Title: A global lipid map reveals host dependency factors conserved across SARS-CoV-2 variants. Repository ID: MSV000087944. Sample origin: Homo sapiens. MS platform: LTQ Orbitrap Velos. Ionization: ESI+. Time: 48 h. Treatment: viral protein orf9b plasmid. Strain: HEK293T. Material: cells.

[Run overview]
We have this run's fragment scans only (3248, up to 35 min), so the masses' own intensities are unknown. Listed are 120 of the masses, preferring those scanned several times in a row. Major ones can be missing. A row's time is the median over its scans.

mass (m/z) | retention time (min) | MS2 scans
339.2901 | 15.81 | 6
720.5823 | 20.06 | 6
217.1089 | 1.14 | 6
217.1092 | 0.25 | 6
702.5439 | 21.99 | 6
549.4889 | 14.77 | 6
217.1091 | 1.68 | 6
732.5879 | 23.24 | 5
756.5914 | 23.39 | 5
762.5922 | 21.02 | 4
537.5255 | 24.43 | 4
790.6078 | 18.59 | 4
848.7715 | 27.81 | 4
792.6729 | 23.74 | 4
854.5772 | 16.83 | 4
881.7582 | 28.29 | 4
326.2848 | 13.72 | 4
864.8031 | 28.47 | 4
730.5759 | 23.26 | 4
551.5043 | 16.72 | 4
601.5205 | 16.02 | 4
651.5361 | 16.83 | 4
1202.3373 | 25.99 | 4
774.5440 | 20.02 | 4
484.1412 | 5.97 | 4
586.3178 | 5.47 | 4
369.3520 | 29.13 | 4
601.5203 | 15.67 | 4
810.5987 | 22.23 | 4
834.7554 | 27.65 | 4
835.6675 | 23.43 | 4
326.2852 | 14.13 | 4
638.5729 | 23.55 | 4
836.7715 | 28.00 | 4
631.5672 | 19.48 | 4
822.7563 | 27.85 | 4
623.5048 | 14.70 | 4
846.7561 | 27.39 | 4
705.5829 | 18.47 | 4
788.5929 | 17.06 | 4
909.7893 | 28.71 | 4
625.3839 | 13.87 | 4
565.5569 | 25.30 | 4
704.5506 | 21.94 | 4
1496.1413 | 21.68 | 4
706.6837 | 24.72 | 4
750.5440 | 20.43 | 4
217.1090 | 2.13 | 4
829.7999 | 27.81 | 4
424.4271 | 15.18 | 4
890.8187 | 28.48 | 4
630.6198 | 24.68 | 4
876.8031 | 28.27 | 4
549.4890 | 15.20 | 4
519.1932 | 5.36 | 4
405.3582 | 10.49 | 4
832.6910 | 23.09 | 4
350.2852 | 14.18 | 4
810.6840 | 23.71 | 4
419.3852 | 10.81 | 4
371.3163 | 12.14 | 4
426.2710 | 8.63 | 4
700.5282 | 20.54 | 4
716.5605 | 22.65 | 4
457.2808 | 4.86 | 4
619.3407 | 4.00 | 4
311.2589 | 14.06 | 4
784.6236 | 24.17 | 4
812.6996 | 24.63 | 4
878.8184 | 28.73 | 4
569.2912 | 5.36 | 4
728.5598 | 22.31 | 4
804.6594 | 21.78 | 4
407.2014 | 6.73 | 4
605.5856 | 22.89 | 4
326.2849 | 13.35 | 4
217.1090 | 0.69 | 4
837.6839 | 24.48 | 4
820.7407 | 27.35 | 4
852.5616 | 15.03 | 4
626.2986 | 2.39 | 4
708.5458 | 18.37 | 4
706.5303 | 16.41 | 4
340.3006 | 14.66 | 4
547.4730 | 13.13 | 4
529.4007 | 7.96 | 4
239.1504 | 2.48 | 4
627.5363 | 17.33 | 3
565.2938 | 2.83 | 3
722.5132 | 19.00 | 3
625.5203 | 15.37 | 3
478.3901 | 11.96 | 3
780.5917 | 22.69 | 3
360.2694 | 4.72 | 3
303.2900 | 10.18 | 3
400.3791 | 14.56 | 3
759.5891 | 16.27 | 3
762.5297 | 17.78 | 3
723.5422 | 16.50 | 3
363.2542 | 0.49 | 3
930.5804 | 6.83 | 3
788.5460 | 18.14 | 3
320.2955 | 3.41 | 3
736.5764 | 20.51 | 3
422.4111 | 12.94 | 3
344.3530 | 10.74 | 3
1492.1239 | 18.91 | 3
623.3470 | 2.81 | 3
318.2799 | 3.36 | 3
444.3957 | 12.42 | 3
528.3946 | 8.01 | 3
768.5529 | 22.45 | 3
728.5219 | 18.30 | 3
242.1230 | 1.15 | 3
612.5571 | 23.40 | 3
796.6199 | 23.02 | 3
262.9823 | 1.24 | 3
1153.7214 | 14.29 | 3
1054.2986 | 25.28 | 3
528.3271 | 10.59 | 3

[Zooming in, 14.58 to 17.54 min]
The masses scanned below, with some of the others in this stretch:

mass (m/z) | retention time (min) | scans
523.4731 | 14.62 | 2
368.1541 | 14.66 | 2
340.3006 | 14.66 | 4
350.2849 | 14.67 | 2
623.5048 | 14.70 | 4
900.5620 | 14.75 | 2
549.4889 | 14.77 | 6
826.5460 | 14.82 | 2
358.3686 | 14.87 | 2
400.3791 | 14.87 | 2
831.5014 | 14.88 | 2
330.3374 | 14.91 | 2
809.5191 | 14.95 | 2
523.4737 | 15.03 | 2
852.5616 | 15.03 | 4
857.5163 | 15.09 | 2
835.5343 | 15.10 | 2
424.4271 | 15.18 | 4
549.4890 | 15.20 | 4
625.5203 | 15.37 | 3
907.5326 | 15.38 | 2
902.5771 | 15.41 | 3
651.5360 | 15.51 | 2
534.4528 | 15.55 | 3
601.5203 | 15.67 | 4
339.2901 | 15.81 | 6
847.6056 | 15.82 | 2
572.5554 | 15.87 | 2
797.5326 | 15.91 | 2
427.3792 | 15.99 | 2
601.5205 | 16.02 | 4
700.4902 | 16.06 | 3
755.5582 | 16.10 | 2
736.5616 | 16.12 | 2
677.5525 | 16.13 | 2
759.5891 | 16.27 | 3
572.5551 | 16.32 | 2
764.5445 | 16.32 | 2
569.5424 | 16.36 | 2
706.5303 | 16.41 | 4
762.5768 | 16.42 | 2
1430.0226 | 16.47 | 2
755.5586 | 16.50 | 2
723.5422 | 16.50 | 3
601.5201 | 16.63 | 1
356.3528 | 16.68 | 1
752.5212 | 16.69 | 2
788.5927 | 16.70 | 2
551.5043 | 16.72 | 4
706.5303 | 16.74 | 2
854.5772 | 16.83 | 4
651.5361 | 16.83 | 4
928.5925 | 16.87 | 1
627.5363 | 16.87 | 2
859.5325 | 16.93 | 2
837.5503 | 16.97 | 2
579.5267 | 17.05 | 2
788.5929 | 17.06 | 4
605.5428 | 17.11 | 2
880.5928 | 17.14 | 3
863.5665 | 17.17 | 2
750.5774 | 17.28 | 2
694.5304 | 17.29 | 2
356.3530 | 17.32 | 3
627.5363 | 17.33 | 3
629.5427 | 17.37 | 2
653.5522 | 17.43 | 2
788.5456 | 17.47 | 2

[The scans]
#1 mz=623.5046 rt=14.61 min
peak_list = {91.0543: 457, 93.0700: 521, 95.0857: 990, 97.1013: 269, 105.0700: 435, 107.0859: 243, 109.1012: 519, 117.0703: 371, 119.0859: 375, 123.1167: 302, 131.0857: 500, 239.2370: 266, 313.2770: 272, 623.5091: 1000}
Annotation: Low-mass fragments fit 131.0857 C10H11+, 123.1167 C9H15+, 119.0859 C9H11+, 117.0703 C9H9+, 109.1012 C8H13+, 107.0859 C8H11+, 105.0700 C8H9+, 97.1013 C7H13+, 95.0857 C7H11+, 93.0700 C7H9+, 91.0543 C7H7+. Often a marker: 91.0543 (benzyl or tropylium); isomers are possible.

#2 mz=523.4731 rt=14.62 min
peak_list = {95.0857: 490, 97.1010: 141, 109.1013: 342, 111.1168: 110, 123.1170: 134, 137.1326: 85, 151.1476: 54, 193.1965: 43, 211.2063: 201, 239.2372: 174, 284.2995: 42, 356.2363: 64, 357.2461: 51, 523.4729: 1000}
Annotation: Tentative composition C33H63O4+.
Fragment ions:
- 523.4729 C33H63O4+ precursor
- 239.2372 C16H31O+
- 211.2063 C14H27O+
- 193.1965 C14H25+
- 151.1476 C11H19+
- 137.1326 C10H17+
- 123.1170 C9H15+
- 111.1168 C8H15+
- 109.1013 C8H13+
- 97.1010 C7H13+
- 95.0857 C7H11+

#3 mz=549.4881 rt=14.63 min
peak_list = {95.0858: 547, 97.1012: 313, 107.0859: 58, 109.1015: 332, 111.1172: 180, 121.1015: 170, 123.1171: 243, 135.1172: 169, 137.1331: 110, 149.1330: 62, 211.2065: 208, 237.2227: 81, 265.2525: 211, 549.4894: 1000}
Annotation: C35H65O4+; most likely C35H66O5 as [M+H-H2O]+. No structure assigned. Estimated probability 0.89. Likely class: Glycerolipids.
Fragment ions:
- 549.4894 C35H65O4+ precursor
- 265.2525 C18H33O+
- 237.2227 C16H29O+
- 211.2065 C14H27O+
- 149.1330 C11H17+
- 137.1331 C10H17+
- 135.1172 C10H15+
- 123.1171 C9H15+
- 121.1015 C9H13+
- 111.1172 C8H15+
- 109.1015 C8H13+
- 107.0859 C8H11+
- 97.1012 C7H13+
- 95.0858 C7H11+

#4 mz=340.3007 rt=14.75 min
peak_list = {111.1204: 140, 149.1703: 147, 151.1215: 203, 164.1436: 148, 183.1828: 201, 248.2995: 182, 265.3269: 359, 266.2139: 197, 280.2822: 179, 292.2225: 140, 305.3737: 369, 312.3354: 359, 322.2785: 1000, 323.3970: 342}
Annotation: The ion is C24H38N+. This scan alone may not settle the call. Some main peaks are unassigned, so the spectrum may be mixed.

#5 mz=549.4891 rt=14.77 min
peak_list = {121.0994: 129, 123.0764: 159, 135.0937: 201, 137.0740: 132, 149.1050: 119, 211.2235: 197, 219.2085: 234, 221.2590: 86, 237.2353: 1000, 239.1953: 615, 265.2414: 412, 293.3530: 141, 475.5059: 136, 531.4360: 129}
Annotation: Tentative composition C35H65O4+. This scan alone may not settle the call. Some main peaks are unassigned, so the spectrum may be mixed.

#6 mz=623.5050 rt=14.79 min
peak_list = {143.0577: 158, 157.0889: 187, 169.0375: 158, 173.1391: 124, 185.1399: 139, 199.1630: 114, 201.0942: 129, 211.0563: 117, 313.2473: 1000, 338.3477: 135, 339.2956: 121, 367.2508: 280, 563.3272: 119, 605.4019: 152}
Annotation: The ion is C41H67O4+. This scan alone may not settle the call. Some main peaks are unassigned, so the spectrum may be mixed.

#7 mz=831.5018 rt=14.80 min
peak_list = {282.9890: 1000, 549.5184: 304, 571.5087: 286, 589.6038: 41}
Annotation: Tentative composition C41H77NaO13P+. This scan alone may not settle the call.

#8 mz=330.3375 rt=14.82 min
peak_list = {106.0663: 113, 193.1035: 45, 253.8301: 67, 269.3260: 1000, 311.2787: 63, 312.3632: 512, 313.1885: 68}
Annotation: Tentative composition C20H44NO2+. Some main peaks are unassigned, so the spectrum may be mixed.

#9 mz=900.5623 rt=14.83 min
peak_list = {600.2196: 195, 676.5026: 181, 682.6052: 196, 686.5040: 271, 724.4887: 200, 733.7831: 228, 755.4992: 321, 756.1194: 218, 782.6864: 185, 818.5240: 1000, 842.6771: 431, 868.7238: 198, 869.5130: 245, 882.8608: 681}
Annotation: Tentative composition C47H83NO13P+. This ion alone may not settle the call.

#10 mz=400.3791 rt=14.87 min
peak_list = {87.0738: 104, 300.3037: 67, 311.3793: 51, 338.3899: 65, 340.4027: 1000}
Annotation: Tentative composition C24H50NO3+. This scan alone may not settle the call. Some main peaks are unassigned, so the spectrum may be mixed.

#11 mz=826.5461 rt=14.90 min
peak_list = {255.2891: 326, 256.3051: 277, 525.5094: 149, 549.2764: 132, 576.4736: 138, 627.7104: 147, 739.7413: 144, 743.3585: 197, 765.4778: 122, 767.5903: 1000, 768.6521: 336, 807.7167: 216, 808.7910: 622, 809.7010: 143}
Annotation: Tentative composition C41H81NO13P+. This ion alone may not settle the call.

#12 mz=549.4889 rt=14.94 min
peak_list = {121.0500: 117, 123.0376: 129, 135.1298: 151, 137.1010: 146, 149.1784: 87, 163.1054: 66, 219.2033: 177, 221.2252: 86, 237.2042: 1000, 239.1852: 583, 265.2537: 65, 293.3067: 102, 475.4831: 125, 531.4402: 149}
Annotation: The ion is C35H65O4+. This scan alone may not settle the call. Some main peaks are unassigned, so the spectrum may be mixed.

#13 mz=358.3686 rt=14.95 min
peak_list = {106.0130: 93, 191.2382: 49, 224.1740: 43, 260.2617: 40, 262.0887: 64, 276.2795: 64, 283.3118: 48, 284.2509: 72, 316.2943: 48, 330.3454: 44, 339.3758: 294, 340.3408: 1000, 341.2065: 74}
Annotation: Tentative composition C22H48NO2+. Some main peaks are unassigned, so the spectrum may be mixed.

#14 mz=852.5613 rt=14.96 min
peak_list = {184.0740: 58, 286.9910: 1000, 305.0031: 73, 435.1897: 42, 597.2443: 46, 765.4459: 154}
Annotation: Tentative composition C43H83NO13P+. This ion alone may not settle the call. Estimated probability 0.73.
Fragment ions:
- 184.0740 C5H15NO4P+

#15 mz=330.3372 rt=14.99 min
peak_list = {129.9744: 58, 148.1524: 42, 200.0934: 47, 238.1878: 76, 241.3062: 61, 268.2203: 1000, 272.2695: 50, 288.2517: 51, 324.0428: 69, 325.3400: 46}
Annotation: Tentative composition C20H44NO2+. Some main peaks are unassigned, so the spectrum may be mixed.

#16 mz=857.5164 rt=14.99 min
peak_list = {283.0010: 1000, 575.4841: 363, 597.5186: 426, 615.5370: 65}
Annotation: C43H79NaO13P+; most likely C43H79O13P as [M+Na]+. No structure assigned. This scan alone may not settle the call. Estimated probability 0.71.
Fragment ions:
- 615.5370 C40H71O4+
- 575.4841 C40H63O2+

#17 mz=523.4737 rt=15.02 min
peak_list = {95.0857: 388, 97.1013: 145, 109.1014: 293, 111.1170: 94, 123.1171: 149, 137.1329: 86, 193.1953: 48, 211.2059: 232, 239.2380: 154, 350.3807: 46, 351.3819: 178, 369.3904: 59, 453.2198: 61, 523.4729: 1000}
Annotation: Tentative composition C33H63O4+.
Fragment ions:
- 523.4729 C33H63O4+ precursor
- 239.2380 C16H31O+
- 211.2059 C14H27O+
- 193.1953 C14H25+
- 137.1329 C10H17+
- 123.1171 C9H15+
- 111.1170 C8H15+
- 109.1014 C8H13+
- 97.1013 C7H13+
- 95.0857 C7H11+

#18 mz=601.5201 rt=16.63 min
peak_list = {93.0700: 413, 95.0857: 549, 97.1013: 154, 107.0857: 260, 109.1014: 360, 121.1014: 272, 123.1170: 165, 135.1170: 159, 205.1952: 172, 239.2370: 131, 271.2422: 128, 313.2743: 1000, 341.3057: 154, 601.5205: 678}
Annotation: Tentative composition C39H69O4+.
Fragment ions:
- 601.5205 C39H69O4+ precursor
- 341.3057 C21H41O3+
- 313.2743 C19H37O3+
- 271.2422 C20H31+
- 239.2370 C16H31O+
- 205.1952 C15H25+
- 135.1170 C10H15+
- 123.1170 C9H15+
- 121.1014 C9H13+
- 109.1014 C8H13+
- 107.0857 C8H11+
- 97.1013 C7H13+
- 95.0857 C7H11+
- 93.0700 C7H9+

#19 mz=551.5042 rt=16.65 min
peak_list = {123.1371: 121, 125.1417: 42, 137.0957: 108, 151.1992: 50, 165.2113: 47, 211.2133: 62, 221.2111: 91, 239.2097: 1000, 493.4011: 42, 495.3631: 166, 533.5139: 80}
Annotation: Tentative composition C35H67O4+.

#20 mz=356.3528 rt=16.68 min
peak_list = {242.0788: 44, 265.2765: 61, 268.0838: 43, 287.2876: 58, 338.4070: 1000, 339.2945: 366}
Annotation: The ion is C22H46NO2+. Some main peaks are unassigned, so the spectrum may be mixed.

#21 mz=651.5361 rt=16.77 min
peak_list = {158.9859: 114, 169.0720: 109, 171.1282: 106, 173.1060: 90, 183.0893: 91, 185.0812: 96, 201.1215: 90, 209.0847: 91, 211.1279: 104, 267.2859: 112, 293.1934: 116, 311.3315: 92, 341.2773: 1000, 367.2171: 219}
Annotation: Tentative composition C43H71O4+. This scan alone may not settle the call. Some main peaks are unassigned, so the spectrum may be mixed.

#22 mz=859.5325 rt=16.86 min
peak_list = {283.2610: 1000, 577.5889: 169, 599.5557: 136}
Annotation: Tentative composition C43H81NaO13P+. This scan alone may not settle the call.

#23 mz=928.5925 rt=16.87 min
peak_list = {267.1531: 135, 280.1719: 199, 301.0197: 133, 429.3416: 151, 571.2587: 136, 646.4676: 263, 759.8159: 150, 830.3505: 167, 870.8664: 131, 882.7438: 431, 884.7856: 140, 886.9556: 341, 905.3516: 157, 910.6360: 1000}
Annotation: Tentative composition C49H87NO13P+.

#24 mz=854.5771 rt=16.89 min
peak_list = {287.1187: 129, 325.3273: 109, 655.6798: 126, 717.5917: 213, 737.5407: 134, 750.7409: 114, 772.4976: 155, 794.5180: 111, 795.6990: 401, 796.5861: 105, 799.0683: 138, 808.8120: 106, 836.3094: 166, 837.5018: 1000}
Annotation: Tentative composition C43H85NO13P+. This scan alone may not settle the call.

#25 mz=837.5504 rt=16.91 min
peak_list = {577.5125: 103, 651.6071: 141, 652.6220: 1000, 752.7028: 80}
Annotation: Tentative composition C43H82O13P+. This ion alone may not settle the call. Some main peaks are unassigned, so the spectrum may be mixed.

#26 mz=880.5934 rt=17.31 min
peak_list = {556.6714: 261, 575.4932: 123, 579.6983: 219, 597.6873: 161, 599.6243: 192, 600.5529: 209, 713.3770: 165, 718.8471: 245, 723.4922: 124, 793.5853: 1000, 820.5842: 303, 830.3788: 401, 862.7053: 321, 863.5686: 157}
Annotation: Tentative composition C45H87NO13P+. This scan alone may not settle the call.

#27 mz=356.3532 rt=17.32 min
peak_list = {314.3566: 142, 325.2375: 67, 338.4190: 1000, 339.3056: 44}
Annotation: The ion is C22H46NO2+. This scan alone may not settle the call. Some main peaks are unassigned, so the spectrum may be mixed.

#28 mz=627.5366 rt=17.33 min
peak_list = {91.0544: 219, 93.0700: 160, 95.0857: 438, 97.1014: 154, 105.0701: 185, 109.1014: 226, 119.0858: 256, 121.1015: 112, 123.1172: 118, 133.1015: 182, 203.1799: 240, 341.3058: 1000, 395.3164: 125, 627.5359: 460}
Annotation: Tentative composition C41H71O4+.
Fragment ions:
- 627.5359 C41H71O4+ precursor
- 395.3164 C24H43O4+
- 341.3058 C21H41O3+
- 203.1799 C15H23+
- 133.1015 C10H13+
- 123.1172 C9H15+
- 121.1015 C9H13+
- 119.0858 C9H11+
- 109.1014 C8H13+
- 105.0701 C8H9+
- 97.1014 C7H13+
- 95.0857 C7H11+
- 93.0700 C7H9+
- 91.0544 C7H7+

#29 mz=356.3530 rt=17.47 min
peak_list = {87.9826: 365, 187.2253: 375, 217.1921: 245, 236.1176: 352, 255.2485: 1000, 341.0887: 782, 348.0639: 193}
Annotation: The ion is C22H46NO2+. Some main peaks are unassigned, so the spectrum may be mixed.

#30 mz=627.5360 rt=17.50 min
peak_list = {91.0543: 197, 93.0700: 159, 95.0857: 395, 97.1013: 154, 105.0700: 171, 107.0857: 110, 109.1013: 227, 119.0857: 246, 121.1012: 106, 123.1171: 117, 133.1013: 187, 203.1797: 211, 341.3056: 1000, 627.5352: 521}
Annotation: Tentative composition C41H71O4+.
Fragment ions:
- 627.5352 C41H71O4+ precursor
- 341.3056 C21H41O3+
- 203.1797 C15H23+
- 133.1013 C10H13+
- 123.1171 C9H15+
- 121.1012 C9H13+
- 119.0857 C9H11+
- 109.1013 C8H13+
- 107.0857 C8H11+
- 105.0700 C8H9+
- 97.1013 C7H13+
- 95.0857 C7H11+
- 93.0700 C7H9+
- 91.0543 C7H7+

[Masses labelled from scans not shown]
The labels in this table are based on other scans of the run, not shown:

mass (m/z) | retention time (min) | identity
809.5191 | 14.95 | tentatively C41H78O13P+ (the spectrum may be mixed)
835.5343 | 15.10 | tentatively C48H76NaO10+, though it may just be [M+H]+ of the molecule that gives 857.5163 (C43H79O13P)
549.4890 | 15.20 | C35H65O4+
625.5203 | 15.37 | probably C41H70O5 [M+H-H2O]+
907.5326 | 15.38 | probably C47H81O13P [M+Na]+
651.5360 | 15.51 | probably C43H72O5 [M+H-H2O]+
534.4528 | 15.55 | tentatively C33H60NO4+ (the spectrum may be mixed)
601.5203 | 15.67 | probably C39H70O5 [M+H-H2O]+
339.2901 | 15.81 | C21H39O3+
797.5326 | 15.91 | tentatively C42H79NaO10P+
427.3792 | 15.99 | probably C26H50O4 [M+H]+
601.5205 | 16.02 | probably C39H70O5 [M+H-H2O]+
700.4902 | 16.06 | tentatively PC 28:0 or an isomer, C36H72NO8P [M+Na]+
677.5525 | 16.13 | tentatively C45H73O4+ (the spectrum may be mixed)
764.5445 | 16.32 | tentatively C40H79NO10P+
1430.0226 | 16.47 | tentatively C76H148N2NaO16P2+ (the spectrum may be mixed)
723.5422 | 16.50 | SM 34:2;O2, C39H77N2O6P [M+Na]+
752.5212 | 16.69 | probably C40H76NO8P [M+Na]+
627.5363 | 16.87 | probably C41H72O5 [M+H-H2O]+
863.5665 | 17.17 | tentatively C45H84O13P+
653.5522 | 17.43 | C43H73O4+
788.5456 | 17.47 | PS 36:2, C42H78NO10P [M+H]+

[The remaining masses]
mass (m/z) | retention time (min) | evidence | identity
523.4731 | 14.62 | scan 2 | tentatively C33H63O4+
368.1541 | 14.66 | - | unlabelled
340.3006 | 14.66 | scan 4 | probably C24H38N+ (the spectrum may be mixed)
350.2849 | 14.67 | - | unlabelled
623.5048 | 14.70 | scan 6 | probably C41H67O4+ (the spectrum may be mixed)
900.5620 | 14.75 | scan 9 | tentatively C47H83NO13P+
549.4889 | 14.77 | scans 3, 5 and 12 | probably C35H66O5 [M+H-H2O]+
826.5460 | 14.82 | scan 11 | tentatively C41H81NO13P+
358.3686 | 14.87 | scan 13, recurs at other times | tentatively C22H48NO2+ (the spectrum may be mixed) (perhaps background, or a peak's tail)
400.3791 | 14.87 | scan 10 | tentatively C24H50NO3+ (the spectrum may be mixed)
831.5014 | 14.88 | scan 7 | tentatively C41H77NaO13P+
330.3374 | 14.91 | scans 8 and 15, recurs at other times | tentatively C20H44NO2+ (the spectrum may be mixed) (perhaps background, or a peak's tail)
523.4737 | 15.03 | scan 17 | tentatively C33H63O4+
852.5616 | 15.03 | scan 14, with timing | probably [M+NH4]+ of the molecule that gives 857.5163 (C43H79O13P)
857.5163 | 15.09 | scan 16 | probably C43H79O13P [M+Na]+
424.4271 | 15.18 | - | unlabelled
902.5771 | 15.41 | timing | probably [M+NH4]+ of the molecule that gives 907.5326 (C47H81O13P)
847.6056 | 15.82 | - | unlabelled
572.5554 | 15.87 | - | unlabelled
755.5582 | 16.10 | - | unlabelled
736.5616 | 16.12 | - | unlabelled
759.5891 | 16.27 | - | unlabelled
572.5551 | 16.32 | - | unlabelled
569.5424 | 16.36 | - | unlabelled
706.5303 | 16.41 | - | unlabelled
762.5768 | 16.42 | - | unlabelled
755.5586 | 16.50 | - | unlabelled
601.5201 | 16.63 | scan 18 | tentatively C39H69O4+
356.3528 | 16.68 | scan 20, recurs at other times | probably C22H46NO2+ (the spectrum may be mixed) (perhaps background, or a peak's tail)
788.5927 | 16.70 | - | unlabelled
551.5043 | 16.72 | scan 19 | tentatively C35H67O4+
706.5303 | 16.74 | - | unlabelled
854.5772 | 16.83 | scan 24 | tentatively C43H85NO13P+
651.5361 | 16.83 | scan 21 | tentatively C43H71O4+ (the spectrum may be mixed)
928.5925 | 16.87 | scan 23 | tentatively C49H87NO13P+
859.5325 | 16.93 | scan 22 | tentatively C43H81NaO13P+
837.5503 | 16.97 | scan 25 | tentatively C43H82O13P+ (the spectrum may be mixed)
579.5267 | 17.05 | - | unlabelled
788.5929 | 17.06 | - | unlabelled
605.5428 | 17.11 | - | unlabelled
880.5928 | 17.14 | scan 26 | tentatively C45H87NO13P+
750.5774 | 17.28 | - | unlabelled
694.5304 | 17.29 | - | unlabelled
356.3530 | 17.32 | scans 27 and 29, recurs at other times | probably C22H46NO2+ (the spectrum may be mixed) (perhaps background, or a peak's tail)
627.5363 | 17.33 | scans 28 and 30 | tentatively C41H71O4+
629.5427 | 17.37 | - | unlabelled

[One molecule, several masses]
- At 15.09 min, 2 masses probably come from one molecule, C43H79O13P: 857.5163 [M+Na]+ and 852.5616 [M+NH4]+.
- At 15.38 min, 2 masses probably come from one molecule, C47H81O13P: 907.5326 [M+Na]+ and 902.5771 [M+NH4]+.